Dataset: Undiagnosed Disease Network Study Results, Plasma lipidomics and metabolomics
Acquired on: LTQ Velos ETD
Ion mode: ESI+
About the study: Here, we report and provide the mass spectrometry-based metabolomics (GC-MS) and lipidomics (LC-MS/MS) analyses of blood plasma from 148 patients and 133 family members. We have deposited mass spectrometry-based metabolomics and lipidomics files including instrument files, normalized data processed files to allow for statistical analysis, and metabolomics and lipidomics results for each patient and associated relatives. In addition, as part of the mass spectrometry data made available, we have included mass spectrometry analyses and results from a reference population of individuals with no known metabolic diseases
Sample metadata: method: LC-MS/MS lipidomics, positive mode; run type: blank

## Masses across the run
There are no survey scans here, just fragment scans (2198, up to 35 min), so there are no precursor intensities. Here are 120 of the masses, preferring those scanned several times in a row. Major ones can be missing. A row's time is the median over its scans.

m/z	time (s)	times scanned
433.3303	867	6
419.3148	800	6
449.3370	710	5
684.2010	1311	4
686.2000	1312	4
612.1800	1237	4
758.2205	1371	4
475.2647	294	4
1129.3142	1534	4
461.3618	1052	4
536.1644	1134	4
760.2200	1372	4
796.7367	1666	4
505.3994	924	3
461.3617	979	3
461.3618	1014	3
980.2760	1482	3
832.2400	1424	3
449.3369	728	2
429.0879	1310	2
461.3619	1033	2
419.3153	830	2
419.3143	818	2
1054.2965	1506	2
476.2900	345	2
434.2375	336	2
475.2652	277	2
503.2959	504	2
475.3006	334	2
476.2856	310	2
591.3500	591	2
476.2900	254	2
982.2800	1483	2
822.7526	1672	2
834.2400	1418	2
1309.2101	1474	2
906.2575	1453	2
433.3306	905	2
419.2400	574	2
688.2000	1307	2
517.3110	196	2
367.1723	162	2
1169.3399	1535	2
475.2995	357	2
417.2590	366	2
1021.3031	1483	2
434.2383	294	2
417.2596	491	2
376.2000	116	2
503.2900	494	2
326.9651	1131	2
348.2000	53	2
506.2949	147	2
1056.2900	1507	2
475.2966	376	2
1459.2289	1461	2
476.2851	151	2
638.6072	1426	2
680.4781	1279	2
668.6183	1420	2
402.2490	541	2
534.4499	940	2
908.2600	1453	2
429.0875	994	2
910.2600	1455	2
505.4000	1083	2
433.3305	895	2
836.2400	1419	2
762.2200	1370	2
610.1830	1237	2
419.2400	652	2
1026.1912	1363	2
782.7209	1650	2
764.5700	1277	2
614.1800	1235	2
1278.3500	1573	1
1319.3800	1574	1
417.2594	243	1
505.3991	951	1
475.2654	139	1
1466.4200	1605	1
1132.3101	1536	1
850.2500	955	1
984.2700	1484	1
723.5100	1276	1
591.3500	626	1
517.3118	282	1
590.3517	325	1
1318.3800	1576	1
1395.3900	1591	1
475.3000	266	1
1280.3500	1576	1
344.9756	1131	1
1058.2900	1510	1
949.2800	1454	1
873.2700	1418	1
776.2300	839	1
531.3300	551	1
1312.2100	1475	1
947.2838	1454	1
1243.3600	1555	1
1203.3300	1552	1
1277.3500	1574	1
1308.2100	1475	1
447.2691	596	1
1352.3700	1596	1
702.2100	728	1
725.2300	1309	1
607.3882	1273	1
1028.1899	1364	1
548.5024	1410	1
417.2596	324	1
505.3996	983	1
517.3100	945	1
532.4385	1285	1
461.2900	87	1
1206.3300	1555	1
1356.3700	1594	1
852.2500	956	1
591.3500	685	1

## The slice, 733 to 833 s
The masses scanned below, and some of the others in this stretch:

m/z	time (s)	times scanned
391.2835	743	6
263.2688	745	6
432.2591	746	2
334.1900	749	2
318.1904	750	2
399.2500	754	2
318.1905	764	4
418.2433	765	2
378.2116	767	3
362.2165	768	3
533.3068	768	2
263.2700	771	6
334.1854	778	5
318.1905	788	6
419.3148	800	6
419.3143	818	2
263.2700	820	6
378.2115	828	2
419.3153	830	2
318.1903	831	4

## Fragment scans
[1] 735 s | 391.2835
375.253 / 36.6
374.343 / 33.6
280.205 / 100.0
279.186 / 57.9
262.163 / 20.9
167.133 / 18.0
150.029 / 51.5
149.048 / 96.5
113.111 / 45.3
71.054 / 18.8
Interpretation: Best ion formula, uncertain: C24H39O4+. This scan alone may not settle the call. Some main peaks are unassigned, so the spectrum may be mixed.

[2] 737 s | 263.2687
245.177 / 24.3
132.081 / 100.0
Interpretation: Best ion formula, uncertain: C14H35N2O2+. This scan alone may not settle the call.

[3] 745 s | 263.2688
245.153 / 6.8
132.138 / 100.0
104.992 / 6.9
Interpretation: Best ion formula, uncertain: C14H35N2O2+. (p = 0.74).
Annotated peaks: 132.138 C7H18NO+

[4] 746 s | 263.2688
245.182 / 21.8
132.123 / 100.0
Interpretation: Best ion formula, uncertain: C14H35N2O2+. This scan alone may not settle the call. Some main peaks are unassigned, so the spectrum may be mixed.

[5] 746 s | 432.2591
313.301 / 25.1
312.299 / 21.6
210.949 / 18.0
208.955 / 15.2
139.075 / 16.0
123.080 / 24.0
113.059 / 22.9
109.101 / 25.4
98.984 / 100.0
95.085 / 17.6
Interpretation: Small ions: 95.085 C7H11+.

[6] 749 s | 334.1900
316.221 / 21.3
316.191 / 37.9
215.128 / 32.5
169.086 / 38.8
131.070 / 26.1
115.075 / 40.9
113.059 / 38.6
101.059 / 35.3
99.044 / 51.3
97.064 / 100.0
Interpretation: Unassigned.

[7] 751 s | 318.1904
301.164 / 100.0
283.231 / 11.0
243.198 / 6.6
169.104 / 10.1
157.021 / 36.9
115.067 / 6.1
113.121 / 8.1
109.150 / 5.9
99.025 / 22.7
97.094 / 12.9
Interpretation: Likely formula C15H24O6 ([M+NH4]+, ion C15H28NO6+). This scan alone may not settle the call. (p = 0.87).
Annotated peaks: 301.164 C15H25O6+ (NH3 lost)

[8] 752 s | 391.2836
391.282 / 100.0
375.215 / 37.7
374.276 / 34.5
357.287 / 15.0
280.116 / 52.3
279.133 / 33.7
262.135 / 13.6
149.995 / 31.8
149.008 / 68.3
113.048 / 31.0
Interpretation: Best ion formula, uncertain: C24H39O4+. This scan alone may not settle the call. Some main peaks are unassigned, so the spectrum may be mixed.

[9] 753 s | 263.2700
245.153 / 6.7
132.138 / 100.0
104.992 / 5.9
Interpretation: Best ion formula, uncertain: C14H35N2O2+. (p = 0.74).
Annotated peaks: 132.138 C7H18NO+

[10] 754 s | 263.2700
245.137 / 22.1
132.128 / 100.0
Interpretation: Best ion formula, uncertain: C14H35N2O2+. This scan alone may not settle the call. Some main peaks are unassigned, so the spectrum may be mixed.

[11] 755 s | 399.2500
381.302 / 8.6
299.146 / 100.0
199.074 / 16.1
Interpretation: The ion is C18H40O7P+. This scan alone may not settle the call. Some main peaks are unassigned, so the spectrum may be mixed.

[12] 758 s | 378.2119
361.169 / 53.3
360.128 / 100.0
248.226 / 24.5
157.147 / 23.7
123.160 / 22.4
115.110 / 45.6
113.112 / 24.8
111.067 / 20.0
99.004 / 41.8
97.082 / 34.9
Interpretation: Best ion formula, uncertain: C17H32NO8+. This scan alone may not settle the call.

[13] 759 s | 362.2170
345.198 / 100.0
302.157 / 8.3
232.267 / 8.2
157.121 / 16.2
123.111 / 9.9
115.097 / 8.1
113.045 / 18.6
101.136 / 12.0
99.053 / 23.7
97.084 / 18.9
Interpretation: Best ion formula, uncertain: C17H32NO7+. This scan alone may not settle the call.

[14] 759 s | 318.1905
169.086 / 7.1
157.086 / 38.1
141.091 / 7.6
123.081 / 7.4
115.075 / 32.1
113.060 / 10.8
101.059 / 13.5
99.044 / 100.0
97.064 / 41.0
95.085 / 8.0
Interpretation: Likely formula C15H24O6 ([M+NH4]+, ion C15H28NO6+). (p = 0.88).
Possible structures for C15H24O6 [M+NH4]+ (probability): CC=COC1C(C2COC(C)(C)O2)OC2OC(C)(C)OC21 0.11 | not listed 0.89
Annotated peaks: 95.085 C7H11+ | 97.064 C6H9O+ | 99.044 C5H7O2+ | 101.059 C5H9O2+ | 113.060 C6H9O2+ | 115.075 C6H11O2+ | 123.081 C8H11O+ | 141.091 C8H13O2+ | 157.086 C8H13O3+ | 169.086 C9H13O3+

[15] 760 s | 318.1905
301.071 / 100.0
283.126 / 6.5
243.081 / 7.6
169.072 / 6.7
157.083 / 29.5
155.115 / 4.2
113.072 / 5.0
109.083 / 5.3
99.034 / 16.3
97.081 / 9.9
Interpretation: The ion is C15H28NO6+. This scan alone may not settle the call. Some main peaks are unassigned, so the spectrum may be mixed.

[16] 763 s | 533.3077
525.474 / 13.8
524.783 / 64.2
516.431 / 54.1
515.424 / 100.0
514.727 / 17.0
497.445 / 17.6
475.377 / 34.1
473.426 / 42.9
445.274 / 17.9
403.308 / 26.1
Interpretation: Best ion formula, uncertain: C30H45O8+. This scan alone may not settle the call.

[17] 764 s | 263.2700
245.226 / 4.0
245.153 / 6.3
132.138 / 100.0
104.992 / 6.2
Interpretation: Best ion formula, uncertain: C14H35N2O2+. (p = 0.74).
Annotated peaks: 132.138 C7H18NO+

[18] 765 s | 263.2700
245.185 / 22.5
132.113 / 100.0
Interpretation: Best ion formula, uncertain: C14H35N2O2+. This scan alone may not settle the call. Some main peaks are unassigned, so the spectrum may be mixed.

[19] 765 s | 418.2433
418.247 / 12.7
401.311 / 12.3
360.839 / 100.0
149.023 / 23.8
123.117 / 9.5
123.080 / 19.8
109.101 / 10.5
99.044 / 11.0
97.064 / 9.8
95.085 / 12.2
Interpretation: Small ions: 123.117 C9H15+, 109.101 C8H13+, 95.085 C7H11+.

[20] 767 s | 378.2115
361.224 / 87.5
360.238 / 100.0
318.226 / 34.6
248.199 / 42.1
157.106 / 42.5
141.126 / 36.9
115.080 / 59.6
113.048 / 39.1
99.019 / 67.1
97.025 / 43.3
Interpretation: Best ion formula, uncertain: C17H32NO8+. This scan alone may not settle the call.

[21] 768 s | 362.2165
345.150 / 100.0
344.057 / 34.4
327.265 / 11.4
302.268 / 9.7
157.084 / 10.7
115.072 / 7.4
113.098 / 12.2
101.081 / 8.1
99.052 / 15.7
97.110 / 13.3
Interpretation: Best ion formula, uncertain: C17H32NO7+. This scan alone may not settle the call.

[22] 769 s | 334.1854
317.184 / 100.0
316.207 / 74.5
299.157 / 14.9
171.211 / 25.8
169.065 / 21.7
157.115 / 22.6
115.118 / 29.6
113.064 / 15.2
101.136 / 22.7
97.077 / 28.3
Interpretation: Small ions: 97.077 C5H9N2+.

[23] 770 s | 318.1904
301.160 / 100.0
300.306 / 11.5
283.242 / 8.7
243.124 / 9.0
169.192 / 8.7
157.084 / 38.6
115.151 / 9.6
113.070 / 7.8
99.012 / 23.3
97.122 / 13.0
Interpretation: The ion is C15H28NO6+. This scan alone may not settle the call.

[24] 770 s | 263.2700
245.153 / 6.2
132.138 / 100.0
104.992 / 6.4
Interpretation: Best ion formula, uncertain: C14H35N2O2+. (p = 0.74).
Annotated peaks: 132.138 C7H18NO+

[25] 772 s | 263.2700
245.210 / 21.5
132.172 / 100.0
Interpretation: Best ion formula, uncertain: C14H35N2O2+. This scan alone may not settle the call. Some main peaks are unassigned, so the spectrum may be mixed.

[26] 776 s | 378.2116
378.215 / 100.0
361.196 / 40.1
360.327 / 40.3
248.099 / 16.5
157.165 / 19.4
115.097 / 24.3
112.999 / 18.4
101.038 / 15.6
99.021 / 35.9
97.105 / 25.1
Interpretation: The ion is C17H32NO8+. This scan alone may not settle the call.

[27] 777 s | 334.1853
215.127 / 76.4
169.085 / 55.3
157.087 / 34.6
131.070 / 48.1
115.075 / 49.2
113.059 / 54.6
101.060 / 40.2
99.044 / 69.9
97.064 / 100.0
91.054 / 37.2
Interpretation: Best ion formula, uncertain: C15H28NO7+. This scan alone may not settle the call. (p = 0.87).
Annotated peaks: 91.054 C7H7+ | 97.064 C6H9O+ | 99.044 C5H7O2+ | 101.060 C5H9O2+ | 113.059 C6H9O2+ | 115.075 C6H11O2+ | 131.070 C6H11O3+ | 157.087 C8H13O3+ | 169.085 C9H13O3+ | 215.127 C11H19O4+

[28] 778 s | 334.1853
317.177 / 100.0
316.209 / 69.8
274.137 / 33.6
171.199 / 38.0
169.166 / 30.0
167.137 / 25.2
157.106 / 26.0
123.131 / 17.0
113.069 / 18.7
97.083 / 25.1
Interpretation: Best ion formula, uncertain: C15H28NO7+. This scan alone may not settle the call.

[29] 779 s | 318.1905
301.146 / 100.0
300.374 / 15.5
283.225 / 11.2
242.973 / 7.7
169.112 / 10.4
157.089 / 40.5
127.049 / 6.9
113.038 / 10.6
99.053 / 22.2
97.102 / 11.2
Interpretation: The ion is C15H28NO6+. This scan alone may not settle the call. Some main peaks are unassigned, so the spectrum may be mixed.

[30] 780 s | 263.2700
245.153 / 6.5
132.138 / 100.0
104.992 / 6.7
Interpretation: Best ion formula, uncertain: C14H35N2O2+. (p = 0.74).
Annotated peaks: 132.138 C7H18NO+

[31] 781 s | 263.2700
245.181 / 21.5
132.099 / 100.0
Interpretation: Best ion formula, uncertain: C14H35N2O2+. This scan alone may not settle the call. Some main peaks are unassigned, so the spectrum may be mixed.

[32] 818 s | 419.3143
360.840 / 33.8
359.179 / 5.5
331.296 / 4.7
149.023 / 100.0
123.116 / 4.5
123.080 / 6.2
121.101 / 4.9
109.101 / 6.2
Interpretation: Likely formula C26H42O4 ([M+H]+, ion C26H43O4+). (p = 0.84).
Annotated peaks: 109.101 C8H13+ | 121.101 C9H13+ | 123.080 C8H11O+ | 123.116 C9H15+ | 149.023 C8H5O3+

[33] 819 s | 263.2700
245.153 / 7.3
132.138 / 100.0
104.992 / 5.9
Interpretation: Best ion formula, uncertain: C14H35N2O2+. (p = 0.74).
Annotated peaks: 132.138 C7H18NO+

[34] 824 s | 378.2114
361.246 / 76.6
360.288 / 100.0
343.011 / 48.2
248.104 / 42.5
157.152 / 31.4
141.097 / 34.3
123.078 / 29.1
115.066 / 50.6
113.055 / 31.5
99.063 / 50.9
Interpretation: Best ion formula, uncertain: C17H32NO8+. This scan alone may not settle the call.

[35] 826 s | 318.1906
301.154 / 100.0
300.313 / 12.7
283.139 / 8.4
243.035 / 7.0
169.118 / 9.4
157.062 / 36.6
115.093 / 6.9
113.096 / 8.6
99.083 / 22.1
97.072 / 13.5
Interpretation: The ion is C15H28NO6+. This scan alone may not settle the call.

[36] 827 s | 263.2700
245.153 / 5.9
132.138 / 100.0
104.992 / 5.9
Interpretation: Best ion formula, uncertain: C14H35N2O2+. (p = 0.74).
Annotated peaks: 132.138 C7H18NO+

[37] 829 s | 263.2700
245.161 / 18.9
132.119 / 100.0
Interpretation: Best ion formula, uncertain: C14H35N2O2+. This scan alone may not settle the call. Some main peaks are unassigned, so the spectrum may be mixed.

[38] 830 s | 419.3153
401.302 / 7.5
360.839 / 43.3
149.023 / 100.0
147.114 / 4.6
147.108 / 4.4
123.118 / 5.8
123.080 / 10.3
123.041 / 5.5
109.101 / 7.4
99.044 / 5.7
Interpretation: The ion is C26H43O4+. (p = 0.96). Class: Benzene and substituted derivatives. This scan alone may not settle the call.
Annotated peaks: 99.044 C5H7O2+ | 109.101 C8H13+ | 123.080 C8H11O+ | 123.118 C9H15+ | 149.023 C8H5O3+ | 401.302 C26H41O3+ (H2O lost)

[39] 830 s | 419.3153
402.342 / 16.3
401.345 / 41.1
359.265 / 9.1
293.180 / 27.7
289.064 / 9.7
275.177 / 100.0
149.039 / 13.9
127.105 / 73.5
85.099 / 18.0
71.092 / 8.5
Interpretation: Best ion formula, uncertain: C26H43O4+. This scan alone may not settle the call. Some main peaks are unassigned, so the spectrum may be mixed.

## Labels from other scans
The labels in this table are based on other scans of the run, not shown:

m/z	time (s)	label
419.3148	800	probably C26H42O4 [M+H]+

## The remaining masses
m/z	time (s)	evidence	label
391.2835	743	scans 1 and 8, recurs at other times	tentatively C24H39O4+ (the spectrum may be mixed) (perhaps background, or a peak's tail)
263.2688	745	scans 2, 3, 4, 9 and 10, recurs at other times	tentatively C14H35N2O2+ (perhaps background, or a peak's tail)
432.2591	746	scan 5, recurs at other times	unknown (perhaps background, or a peak's tail)
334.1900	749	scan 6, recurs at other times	unknown (perhaps background, or a peak's tail)
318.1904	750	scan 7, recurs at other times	probably C15H24O6 [M+NH4]+ (perhaps background, or a peak's tail)
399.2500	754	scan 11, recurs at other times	probably C18H40O7P+ (the spectrum may be mixed) (perhaps background, or a peak's tail)
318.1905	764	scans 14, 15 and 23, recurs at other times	probably C15H24O6 [M+NH4]+ (perhaps background, or a peak's tail)
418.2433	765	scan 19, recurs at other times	unknown (perhaps background, or a peak's tail)
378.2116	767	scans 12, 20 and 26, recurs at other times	tentatively C17H32NO8+ (perhaps background, or a peak's tail)
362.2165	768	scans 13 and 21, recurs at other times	tentatively C17H32NO7+ (perhaps background, or a peak's tail)
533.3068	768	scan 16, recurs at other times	tentatively C30H45O8+ (perhaps background, or a peak's tail)
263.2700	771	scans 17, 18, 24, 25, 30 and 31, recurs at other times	tentatively C14H35N2O2+ (perhaps background, or a peak's tail)
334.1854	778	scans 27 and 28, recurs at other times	tentatively C15H28NO7+ (perhaps background, or a peak's tail)
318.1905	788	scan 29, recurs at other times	probably C15H28NO6+ (the spectrum may be mixed) (perhaps background, or a peak's tail)
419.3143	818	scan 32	probably C26H42O4 [M+H]+
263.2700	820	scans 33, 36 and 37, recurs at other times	tentatively C14H35N2O2+ (perhaps background, or a peak's tail)
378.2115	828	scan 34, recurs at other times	tentatively C17H32NO8+ (perhaps background, or a peak's tail)
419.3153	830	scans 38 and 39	probably C26H43O4+
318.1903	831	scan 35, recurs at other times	probably C15H28NO6+ (perhaps background, or a peak's tail)